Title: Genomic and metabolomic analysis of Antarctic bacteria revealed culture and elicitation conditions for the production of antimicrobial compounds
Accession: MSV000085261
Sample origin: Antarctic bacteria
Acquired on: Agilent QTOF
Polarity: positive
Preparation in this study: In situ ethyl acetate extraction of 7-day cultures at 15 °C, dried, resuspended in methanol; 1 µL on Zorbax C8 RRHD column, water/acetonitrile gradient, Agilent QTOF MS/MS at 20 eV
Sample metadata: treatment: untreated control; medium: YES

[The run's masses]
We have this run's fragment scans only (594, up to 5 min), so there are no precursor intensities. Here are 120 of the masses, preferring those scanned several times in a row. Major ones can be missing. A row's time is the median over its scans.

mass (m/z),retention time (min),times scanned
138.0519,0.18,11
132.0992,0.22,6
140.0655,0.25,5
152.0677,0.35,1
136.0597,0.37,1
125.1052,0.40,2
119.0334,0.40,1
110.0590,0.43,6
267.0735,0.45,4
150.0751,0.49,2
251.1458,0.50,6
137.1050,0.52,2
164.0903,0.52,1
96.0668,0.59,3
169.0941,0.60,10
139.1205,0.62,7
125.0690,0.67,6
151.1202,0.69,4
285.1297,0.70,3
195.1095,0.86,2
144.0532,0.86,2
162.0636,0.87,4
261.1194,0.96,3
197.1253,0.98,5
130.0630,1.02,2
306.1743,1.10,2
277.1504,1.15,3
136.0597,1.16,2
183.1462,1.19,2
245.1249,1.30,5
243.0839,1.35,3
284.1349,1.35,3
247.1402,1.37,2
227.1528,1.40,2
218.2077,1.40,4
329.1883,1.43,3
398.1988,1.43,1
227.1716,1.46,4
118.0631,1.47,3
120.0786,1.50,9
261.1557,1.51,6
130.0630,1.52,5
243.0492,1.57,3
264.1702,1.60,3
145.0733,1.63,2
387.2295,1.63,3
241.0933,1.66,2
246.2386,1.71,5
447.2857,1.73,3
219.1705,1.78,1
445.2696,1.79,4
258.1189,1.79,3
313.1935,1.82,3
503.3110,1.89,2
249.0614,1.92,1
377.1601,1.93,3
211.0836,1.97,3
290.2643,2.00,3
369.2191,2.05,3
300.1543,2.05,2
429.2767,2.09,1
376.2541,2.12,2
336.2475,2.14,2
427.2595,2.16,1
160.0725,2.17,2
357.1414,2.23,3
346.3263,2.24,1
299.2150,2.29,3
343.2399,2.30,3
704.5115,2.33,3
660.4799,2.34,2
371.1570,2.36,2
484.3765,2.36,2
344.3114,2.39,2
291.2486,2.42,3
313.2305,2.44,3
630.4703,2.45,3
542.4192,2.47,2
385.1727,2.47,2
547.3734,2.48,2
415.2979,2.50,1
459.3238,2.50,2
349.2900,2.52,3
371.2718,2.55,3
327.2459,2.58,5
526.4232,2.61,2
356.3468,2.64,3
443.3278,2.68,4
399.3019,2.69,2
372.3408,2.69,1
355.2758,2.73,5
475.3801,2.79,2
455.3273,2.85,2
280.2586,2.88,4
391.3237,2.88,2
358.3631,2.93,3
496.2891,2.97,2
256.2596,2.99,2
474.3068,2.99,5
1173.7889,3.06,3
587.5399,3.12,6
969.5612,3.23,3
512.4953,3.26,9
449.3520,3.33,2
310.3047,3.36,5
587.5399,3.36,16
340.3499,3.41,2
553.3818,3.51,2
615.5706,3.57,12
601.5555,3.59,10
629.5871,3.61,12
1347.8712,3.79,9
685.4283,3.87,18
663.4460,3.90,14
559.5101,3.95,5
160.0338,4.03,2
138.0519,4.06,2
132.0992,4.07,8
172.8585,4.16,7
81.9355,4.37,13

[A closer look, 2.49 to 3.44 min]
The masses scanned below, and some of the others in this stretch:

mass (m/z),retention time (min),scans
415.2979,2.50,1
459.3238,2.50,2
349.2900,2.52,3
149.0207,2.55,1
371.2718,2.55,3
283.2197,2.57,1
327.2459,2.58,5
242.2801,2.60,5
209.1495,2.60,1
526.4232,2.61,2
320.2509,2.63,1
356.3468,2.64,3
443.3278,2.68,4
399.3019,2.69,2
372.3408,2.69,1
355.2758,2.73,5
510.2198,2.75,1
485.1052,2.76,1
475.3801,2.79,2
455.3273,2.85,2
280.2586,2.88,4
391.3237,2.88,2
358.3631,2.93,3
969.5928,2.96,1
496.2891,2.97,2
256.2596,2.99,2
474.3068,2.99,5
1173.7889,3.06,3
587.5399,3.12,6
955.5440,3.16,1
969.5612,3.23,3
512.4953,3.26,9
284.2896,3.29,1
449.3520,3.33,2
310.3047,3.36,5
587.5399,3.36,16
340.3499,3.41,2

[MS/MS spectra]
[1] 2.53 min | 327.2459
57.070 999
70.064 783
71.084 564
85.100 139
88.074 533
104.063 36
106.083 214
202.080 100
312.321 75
Fragments with one fitting formula: 88.074 C4H10NO+, 85.100 C6H13+, 71.084 C5H11+, 70.064 C4H8N+, 57.070 C4H9+. Commonly read as 70.064 (proline immonium), though other structures fit. Tentative formulas, best first: C18H35N2OS+, score 0.26. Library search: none.

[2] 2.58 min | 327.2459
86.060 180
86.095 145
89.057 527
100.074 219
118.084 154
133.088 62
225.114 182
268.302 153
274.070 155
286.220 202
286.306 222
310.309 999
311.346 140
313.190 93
Fragments with one fitting formula: 86.095 C5H12N+, 86.060 C4H8NO+. No confident formula. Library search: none.

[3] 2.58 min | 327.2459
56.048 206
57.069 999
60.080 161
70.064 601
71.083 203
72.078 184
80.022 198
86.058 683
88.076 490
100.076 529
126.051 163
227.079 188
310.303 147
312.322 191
Fragments with one fitting formula: 88.076 C4H10NO+, 70.064 C4H8N+, 60.080 C3H10N+, 57.069 C4H9+, 56.048 C3H6N+. Commonly read as 70.064 (proline immonium), though other structures fit. No confident formula. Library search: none.

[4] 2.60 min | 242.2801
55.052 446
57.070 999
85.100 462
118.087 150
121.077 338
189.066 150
No confident formula. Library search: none.

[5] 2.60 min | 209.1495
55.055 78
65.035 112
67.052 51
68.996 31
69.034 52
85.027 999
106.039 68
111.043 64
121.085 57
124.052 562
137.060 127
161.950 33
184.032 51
Fragments with one fitting formula: 121.085 C5H13O3+. No confident formula. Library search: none.

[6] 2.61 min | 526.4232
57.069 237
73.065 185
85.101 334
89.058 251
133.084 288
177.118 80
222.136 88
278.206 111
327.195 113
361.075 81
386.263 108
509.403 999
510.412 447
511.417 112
Fragments with one fitting formula: 89.058 C4H9O2+, 85.101 C6H13+, 57.069 C4H9+. Commonly read as 89.058 (polyethylene glycol unit), though other structures fit. No confident formula. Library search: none.

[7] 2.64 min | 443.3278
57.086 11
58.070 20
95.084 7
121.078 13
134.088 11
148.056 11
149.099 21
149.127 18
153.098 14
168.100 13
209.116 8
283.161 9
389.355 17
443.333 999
Likely siloxane background ion. A better scan would help confirm this. Estimated probability 0.93.

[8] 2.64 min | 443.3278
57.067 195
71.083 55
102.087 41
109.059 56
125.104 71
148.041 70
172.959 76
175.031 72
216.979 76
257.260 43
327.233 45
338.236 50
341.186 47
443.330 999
Likely siloxane background ion. A better scan would help confirm this. Estimated probability 0.93.

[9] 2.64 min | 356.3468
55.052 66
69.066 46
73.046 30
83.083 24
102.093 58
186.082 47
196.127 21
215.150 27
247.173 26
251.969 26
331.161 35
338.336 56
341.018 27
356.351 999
Neutral losses: H2O to 338.336. No confident formula. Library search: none.

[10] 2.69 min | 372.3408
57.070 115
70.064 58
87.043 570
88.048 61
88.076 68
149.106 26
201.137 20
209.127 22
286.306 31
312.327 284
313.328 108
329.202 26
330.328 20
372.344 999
Fragments with one fitting formula: 88.076 C4H10NO+, 87.043 C4H7O2+, 70.064 C4H8N+, 57.070 C4H9+. No confident formula. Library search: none.

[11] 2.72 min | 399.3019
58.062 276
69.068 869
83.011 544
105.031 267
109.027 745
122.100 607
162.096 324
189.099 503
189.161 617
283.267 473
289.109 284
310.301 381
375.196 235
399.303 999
Fragments with one fitting formula: 69.068 C5H9+. No confident formula. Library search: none.

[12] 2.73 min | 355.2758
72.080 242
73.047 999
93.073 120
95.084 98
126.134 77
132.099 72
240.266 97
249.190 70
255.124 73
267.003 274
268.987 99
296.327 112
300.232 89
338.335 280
Likely siloxane background ion. A better scan would help confirm this. Estimated probability 0.93.

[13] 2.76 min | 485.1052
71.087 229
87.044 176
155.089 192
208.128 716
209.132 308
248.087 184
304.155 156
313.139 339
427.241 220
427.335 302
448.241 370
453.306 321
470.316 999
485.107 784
Fragments with one fitting formula: 87.044 C4H7O2+, 71.087 C5H11+. No confident formula. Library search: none.

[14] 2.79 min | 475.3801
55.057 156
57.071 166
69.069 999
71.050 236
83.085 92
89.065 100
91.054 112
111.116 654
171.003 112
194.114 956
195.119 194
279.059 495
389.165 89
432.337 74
Fragments with one fitting formula: 111.116 C8H15+, 91.054 C7H7+, 83.085 C6H11+, 71.050 C4H7O+, 69.069 C5H9+. No confident formula. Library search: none.

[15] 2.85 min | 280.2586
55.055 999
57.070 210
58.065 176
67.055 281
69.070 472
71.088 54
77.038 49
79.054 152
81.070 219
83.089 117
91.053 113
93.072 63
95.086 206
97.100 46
Fragments with one fitting formula: 69.070 C5H9+, 67.055 C5H7+, 58.065 C3H8N+, 57.070 C4H9+, 55.055 C4H7+. No confident formula. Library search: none.

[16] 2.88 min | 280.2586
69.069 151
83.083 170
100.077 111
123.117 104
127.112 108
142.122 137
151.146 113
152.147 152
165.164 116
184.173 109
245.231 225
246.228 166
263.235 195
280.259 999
Fragments with one fitting formula: 69.069 C5H9+. No confident formula. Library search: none.

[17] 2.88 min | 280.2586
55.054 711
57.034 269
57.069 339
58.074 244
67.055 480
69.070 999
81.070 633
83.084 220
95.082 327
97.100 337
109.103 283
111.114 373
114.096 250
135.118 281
Fragments with one fitting formula: 69.070 C5H9+, 67.055 C5H7+, 57.069 C4H9+, 57.034 C3H5O+, 55.054 C4H7+. No confident formula. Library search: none.

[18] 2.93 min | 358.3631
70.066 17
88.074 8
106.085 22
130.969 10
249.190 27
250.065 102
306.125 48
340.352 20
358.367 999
Composition C22H48NO2+; not identified further. A better scan would help confirm this.

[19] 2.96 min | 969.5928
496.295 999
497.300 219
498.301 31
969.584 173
Tentative composition C56H88N2NaO6P2+. Another ion of the same compound would help confirm this. Estimated probability 0.77.

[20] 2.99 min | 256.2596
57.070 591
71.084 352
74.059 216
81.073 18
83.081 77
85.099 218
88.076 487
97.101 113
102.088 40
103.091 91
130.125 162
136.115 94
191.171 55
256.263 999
Likely Palmitamide, CCCCCCCCCCCCCCCC(N)=O or a close isomer (C16H33NO, [M+H]+). Estimated probability 0.84. Likely class: Fatty Acyls.
Peak assignments:
256.263: C16H34NO+ (precursor)
97.101: C7H13+ loss of C9H21NO
88.076: C4H10NO+ loss of C12H24
74.059: C3H8NO+ loss of C13H26
71.084: C5H11+ loss of C11H23NO
57.070: C4H9+ loss of C12H25NO

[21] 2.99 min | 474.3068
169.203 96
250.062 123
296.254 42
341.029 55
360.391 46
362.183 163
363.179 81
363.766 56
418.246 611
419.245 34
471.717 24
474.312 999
Likely formula C28H44NO3P ([M+H]+, ion C28H45NO3P+). A better scan would help confirm this. Estimated probability 0.70.
Candidates for C28H44NO3P [M+H]+, with the chance of each:
0.13 CC(C)(C)c1ccc(OP(N)(=O)Oc2ccc(C(C)(C)C)cc2C(C)(C)C)c(C(C)(C)C)c1 (in silico)
0.87 other
Peak assignments:
474.312: C28H45NO3P+ (precursor)
418.246: C24H37NO3P+ loss of C4H8

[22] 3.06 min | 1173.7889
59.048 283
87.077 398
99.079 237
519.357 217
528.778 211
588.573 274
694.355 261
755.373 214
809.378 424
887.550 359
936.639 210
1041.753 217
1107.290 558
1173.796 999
Neutral losses: C5H8O4 to 1041.753. Fragments with one fitting formula: 59.048 C3H7O+. No confident formula. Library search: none.

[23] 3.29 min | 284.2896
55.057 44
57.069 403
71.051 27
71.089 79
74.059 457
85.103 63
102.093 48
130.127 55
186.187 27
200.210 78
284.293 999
Fragments with one fitting formula: 74.059 C3H8NO+, 57.069 C4H9+. No confident formula. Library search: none.

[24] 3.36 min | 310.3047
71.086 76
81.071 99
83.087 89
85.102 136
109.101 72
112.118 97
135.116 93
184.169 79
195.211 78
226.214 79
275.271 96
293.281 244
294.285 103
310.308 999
Fragments with one fitting formula: 85.102 C6H13+, 83.087 C6H11+, 81.071 C6H9+, 71.086 C5H11+. No confident formula. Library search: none.

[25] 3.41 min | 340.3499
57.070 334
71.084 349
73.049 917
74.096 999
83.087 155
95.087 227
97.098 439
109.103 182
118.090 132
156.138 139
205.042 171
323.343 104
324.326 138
Fragments with one fitting formula: 74.096 C4H12N+, 71.084 C5H11+, 57.070 C4H9+. No confident formula. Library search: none.

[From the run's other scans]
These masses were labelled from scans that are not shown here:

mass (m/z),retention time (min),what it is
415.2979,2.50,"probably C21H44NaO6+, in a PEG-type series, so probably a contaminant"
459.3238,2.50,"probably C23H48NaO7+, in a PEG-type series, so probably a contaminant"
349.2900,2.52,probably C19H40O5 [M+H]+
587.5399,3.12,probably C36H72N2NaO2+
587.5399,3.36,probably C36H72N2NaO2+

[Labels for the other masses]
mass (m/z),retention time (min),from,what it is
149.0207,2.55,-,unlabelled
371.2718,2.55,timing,probably [M+Na]+ of the molecule that gives 349.2900 (C19H40O5)
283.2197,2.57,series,"likely a PEG-type polymer or detergent, one of a series 44.026 Da apart in neutral mass"
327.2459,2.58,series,"likely a PEG-type polymer or detergent, one of a series 44.026 Da apart in neutral mass"
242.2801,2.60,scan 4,unlabelled
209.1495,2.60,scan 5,unlabelled
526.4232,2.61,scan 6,unlabelled
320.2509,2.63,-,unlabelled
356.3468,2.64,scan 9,unlabelled
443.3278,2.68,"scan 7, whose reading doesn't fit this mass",unlabelled
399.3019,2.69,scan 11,unlabelled
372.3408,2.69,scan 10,unlabelled
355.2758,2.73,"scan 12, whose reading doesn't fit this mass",unlabelled
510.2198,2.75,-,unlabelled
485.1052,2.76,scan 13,unlabelled
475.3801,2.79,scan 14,unlabelled
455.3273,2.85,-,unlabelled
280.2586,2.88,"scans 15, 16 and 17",unlabelled
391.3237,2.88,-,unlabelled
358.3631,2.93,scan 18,probably C22H48NO2+
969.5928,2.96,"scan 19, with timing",probably [2M+Na]+ of the molecule that gives 474.3068 (C28H44NO3P)
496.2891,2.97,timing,probably [M+Na]+ of the molecule that gives 474.3068 (C28H44NO3P)
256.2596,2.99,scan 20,"likely Palmitamide or an isomer, C16H33NO [M+H]+, usually a lab contaminant"
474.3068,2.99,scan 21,probably C28H44NO3P [M+H]+
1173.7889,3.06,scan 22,unlabelled
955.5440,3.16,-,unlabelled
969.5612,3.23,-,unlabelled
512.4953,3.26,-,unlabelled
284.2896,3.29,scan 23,unlabelled
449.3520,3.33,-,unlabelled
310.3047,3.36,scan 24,unlabelled
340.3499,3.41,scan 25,unlabelled

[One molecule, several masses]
- At 2.52 min, 2 masses probably come from one molecule, C19H40O5: 349.2900 [M+H]+ and 371.2718 [M+Na]+.
- At 2.99 min, 3 masses probably come from one molecule, C28H44NO3P: 474.3068 [M+H]+, 496.2891 [M+Na]+ and 969.5928 [2M+Na]+.